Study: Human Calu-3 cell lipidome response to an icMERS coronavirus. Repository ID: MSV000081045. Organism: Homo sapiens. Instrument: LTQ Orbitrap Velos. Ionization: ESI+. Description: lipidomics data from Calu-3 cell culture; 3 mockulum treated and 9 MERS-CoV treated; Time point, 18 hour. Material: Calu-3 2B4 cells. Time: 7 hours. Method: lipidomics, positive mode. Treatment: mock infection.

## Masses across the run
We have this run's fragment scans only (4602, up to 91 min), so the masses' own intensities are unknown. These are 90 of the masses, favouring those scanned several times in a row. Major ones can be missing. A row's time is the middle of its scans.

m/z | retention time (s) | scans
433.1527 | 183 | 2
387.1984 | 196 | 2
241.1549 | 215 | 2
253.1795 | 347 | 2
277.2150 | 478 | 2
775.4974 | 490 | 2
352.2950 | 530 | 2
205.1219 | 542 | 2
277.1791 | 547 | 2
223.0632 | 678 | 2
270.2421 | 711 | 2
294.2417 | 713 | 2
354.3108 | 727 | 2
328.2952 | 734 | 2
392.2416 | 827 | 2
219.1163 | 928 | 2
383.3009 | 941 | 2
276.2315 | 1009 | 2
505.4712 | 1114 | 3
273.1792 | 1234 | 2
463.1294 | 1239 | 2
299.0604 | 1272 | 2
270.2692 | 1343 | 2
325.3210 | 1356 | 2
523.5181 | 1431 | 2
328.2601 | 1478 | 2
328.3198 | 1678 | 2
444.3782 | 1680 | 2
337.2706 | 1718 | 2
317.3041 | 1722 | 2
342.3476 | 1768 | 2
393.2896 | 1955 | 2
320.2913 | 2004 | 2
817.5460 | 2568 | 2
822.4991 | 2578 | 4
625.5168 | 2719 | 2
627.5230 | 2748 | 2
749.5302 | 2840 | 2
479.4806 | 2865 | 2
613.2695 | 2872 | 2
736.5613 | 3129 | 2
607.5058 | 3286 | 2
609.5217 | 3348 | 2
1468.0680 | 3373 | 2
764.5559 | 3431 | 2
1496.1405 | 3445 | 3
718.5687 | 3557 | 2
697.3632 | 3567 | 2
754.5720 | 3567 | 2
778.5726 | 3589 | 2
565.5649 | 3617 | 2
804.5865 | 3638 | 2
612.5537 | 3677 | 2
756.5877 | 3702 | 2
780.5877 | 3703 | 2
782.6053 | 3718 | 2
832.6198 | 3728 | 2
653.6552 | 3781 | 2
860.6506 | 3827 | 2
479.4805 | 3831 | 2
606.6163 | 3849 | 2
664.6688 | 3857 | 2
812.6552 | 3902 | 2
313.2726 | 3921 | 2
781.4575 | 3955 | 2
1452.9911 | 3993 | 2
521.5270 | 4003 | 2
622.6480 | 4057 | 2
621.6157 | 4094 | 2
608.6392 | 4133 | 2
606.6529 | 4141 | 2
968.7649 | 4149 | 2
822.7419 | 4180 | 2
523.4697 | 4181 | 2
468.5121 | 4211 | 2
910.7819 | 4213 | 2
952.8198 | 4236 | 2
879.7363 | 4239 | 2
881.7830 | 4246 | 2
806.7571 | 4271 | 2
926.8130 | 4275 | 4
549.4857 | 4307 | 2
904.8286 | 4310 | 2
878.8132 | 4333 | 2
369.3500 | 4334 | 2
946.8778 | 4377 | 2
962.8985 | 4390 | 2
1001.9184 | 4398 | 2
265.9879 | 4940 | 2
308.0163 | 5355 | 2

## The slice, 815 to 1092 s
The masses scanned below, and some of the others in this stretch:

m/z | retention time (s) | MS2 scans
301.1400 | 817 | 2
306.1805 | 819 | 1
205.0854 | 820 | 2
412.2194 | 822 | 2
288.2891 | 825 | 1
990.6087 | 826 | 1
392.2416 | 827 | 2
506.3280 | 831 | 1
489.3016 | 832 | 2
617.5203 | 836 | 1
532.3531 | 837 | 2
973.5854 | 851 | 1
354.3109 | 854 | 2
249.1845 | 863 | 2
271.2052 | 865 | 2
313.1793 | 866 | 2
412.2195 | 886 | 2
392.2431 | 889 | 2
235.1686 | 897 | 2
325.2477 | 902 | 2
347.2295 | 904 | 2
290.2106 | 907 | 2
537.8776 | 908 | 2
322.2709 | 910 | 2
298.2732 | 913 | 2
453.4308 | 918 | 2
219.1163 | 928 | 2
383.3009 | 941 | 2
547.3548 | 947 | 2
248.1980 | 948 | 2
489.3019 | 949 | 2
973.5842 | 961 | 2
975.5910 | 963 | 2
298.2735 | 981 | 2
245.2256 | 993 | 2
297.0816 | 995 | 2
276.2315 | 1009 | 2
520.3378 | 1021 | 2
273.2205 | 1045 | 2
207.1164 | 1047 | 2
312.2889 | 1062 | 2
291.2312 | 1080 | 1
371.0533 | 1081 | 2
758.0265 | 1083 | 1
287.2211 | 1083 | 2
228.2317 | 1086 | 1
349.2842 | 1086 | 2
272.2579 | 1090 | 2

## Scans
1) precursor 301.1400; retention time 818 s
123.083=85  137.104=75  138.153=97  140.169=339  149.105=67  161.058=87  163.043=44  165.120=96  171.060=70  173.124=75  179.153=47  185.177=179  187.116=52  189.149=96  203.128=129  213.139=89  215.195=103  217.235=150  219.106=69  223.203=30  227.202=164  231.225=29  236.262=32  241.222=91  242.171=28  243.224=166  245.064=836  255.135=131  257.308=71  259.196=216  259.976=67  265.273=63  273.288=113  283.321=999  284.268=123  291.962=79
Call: Precursor loses CH2O2 to 255.135. The ion is C16H22NaO4+. A better scan would help confirm this. Much of the strong signal is not assigned to this ion.

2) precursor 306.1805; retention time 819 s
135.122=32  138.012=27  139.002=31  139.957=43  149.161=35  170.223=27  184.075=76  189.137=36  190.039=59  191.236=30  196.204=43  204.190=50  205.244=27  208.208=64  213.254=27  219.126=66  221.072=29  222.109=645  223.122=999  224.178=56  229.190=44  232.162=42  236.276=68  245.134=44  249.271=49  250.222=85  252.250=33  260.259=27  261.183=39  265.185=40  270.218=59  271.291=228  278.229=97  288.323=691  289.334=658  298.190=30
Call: Tentative composition C16H24N3O3+.

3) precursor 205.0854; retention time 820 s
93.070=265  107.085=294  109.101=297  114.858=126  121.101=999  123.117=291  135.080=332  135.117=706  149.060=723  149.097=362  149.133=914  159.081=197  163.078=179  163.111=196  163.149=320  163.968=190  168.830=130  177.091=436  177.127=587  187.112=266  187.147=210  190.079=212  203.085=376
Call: Precursor loses CO to 177.091, CH2O2 to 159.081. Tentative composition C12H13O3+.

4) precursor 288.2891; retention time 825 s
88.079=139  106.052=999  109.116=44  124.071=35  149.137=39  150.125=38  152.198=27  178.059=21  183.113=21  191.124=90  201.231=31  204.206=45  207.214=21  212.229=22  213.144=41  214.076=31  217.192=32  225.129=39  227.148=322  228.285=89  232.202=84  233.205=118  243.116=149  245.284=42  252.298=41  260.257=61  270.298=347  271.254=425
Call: Tentative composition C17H38NO2+. Much of the strong signal is not assigned to this ion.

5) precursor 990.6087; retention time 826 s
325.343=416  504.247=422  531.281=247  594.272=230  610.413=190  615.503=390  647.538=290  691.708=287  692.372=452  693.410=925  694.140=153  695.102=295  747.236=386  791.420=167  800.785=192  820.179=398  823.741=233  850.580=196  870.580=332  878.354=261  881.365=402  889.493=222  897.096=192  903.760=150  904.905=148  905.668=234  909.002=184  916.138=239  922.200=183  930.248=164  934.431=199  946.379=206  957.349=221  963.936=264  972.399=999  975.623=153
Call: Tentative composition C58H90NO8P2+. Another ion of the same compound would help confirm this.

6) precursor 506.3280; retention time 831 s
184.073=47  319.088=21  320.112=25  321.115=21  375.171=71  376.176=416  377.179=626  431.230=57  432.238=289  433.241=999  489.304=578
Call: Precursor loses NH3 to 489.304. Candidate ion formulas, none certain: C29H48NO4S+ 0.52; C23H49NNaO9+ 0.12. If C29H48NO4S+: peaks explained: 489.304 C29H45O4S+, 433.241 C25H37O4S+, 377.179 C21H29O4S+.

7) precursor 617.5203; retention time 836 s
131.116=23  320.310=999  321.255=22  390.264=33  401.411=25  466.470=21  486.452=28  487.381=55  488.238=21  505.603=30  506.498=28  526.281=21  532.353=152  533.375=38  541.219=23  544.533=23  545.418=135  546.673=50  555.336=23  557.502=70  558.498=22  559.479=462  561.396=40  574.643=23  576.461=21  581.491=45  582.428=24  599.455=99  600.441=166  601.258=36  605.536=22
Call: Tentative composition C36H70N2NaO4+. Another ion of the same compound would help confirm this.

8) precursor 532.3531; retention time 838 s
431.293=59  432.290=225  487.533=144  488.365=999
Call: Precursor loses CO2 to 488.365. Candidate ion formulas, none certain: C31H51NO4P+ 0.71. Top candidate: [M+H]+ of C31H50NO4P.

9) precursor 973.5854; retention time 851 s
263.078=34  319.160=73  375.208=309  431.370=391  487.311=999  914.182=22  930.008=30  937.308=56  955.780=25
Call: Ion C58H87O8P2+, likely [2M+H]+ of C29H43O4P; structure open. Another ion of the same compound would help confirm this. Estimated probability 0.82.

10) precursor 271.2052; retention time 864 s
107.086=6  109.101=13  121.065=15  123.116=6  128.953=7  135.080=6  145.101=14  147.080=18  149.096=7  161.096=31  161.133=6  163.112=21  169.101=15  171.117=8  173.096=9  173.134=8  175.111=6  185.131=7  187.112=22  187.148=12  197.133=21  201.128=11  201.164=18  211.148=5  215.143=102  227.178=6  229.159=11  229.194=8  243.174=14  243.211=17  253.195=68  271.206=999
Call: Fragments: 253.195 C19H25+, 215.143 C15H19O+, 161.096 C11H13O+. The ion is C19H27O+. Estimated probability 1.00.

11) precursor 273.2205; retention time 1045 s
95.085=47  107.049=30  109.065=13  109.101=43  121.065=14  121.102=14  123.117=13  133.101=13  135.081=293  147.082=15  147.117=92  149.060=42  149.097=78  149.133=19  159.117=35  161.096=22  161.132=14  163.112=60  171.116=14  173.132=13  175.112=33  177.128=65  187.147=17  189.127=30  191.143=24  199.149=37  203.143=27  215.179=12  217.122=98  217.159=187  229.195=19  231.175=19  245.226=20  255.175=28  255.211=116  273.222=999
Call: Assigned product ions: 217.159 C15H21O+, 135.081 C9H11O+. Ion C19H29O+, likely [M+H]+ of C19H28O; structure open. Estimated probability 0.81. Class: Prenol lipids.

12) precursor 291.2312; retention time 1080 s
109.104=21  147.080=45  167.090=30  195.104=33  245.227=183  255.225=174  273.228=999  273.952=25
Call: Precursor loses CH2O2 to 245.227. Peaks explained: 245.227 C18H29+, 147.080 C10H11O+. Tentative composition C19H31O2+. Much of the strong signal is not assigned to this ion.

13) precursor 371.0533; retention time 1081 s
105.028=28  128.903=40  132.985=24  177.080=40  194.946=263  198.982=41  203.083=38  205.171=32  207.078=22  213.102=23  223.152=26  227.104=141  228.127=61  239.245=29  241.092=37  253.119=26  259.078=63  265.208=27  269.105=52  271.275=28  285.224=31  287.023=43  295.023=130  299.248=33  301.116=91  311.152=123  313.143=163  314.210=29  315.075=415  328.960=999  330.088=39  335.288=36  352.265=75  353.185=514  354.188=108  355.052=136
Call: Likely metal adduct ion. A better scan would help confirm this. Estimated probability 0.76.

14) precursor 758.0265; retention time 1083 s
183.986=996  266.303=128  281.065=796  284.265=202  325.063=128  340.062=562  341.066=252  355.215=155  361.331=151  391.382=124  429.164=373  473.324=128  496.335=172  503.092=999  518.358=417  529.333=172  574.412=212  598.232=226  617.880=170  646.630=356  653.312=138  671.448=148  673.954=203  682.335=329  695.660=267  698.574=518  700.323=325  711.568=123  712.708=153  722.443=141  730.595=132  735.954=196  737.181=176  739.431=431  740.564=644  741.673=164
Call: Likely siloxane background ion. A better scan would help confirm this. Estimated probability 0.93.

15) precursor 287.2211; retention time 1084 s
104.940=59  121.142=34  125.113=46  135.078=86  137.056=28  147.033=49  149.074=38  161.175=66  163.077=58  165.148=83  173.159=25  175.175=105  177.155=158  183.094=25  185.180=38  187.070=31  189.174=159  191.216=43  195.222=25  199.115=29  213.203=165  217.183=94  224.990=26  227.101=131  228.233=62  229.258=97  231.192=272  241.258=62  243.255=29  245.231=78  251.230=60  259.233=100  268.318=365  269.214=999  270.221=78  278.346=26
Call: Tentative composition C16H31O4+. Much of the strong signal is not assigned to this ion.

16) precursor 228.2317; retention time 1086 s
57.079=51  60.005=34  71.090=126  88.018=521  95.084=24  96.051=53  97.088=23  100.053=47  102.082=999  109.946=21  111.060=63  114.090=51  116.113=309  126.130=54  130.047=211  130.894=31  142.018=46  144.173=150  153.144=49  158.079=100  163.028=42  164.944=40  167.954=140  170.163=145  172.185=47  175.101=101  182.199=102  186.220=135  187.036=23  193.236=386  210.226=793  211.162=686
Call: Tentative composition C14H30NO+. A better scan would help confirm this. Much of the strong signal is not assigned to this ion.

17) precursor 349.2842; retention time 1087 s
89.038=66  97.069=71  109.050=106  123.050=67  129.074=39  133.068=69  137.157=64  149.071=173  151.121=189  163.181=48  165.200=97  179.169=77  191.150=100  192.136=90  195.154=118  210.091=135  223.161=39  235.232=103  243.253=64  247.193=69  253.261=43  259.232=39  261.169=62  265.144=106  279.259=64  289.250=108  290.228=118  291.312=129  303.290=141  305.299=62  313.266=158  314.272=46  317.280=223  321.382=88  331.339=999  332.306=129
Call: Tentative composition C21H37N2O2+. A better scan would help confirm this. Much of the strong signal is not assigned to this ion.

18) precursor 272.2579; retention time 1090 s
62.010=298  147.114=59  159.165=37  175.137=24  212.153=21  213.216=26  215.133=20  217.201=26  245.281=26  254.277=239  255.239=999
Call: The ion is C16H34NO2+. A better scan would help confirm this. Much of the strong signal is not assigned to this ion.

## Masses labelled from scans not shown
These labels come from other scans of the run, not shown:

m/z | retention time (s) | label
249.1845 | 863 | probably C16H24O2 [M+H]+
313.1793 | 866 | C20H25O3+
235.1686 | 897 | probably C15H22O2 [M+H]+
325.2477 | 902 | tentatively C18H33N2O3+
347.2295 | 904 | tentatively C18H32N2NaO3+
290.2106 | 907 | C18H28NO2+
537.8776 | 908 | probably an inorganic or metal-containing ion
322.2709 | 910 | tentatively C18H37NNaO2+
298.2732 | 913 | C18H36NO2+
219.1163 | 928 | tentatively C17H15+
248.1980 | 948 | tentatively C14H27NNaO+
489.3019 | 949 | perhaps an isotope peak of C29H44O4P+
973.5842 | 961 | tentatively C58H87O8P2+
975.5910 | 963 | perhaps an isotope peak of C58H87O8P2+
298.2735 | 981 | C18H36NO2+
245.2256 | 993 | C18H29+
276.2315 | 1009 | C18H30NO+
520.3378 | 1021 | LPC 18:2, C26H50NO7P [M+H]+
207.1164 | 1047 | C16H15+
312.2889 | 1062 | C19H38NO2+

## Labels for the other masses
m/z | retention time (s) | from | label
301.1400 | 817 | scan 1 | probably C16H22NaO4+ (the spectrum may be mixed)
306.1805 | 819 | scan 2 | tentatively C16H24N3O3+
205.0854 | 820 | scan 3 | tentatively C12H13O3+
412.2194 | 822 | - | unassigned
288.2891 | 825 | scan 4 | tentatively C17H38NO2+ (the spectrum may be mixed)
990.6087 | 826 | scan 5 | tentatively C58H90NO8P2+
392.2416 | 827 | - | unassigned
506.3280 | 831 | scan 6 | unassigned
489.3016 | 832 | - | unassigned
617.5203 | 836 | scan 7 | tentatively C36H70N2NaO4+
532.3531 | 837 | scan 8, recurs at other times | unassigned (perhaps background, or a peak's tail)
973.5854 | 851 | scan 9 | probably C29H43O4P [2M+H]+
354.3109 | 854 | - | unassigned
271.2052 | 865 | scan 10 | C19H27O+
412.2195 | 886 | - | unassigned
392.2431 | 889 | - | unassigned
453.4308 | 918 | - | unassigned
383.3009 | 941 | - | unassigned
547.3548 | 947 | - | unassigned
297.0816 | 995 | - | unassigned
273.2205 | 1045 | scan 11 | probably C19H28O [M+H]+
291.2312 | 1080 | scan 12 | tentatively C19H31O2+ (the spectrum may be mixed)
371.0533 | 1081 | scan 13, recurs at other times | probably a metal adduct ion (perhaps background, or a peak's tail)
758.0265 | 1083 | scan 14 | probably a siloxane background ion
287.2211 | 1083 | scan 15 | tentatively C16H31O4+ (the spectrum may be mixed)
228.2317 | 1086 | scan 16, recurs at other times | tentatively C14H30NO+ (the spectrum may be mixed) (perhaps background, or a peak's tail)
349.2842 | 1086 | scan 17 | tentatively C21H37N2O2+ (the spectrum may be mixed)
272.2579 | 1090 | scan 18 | probably C16H34NO2+ (the spectrum may be mixed)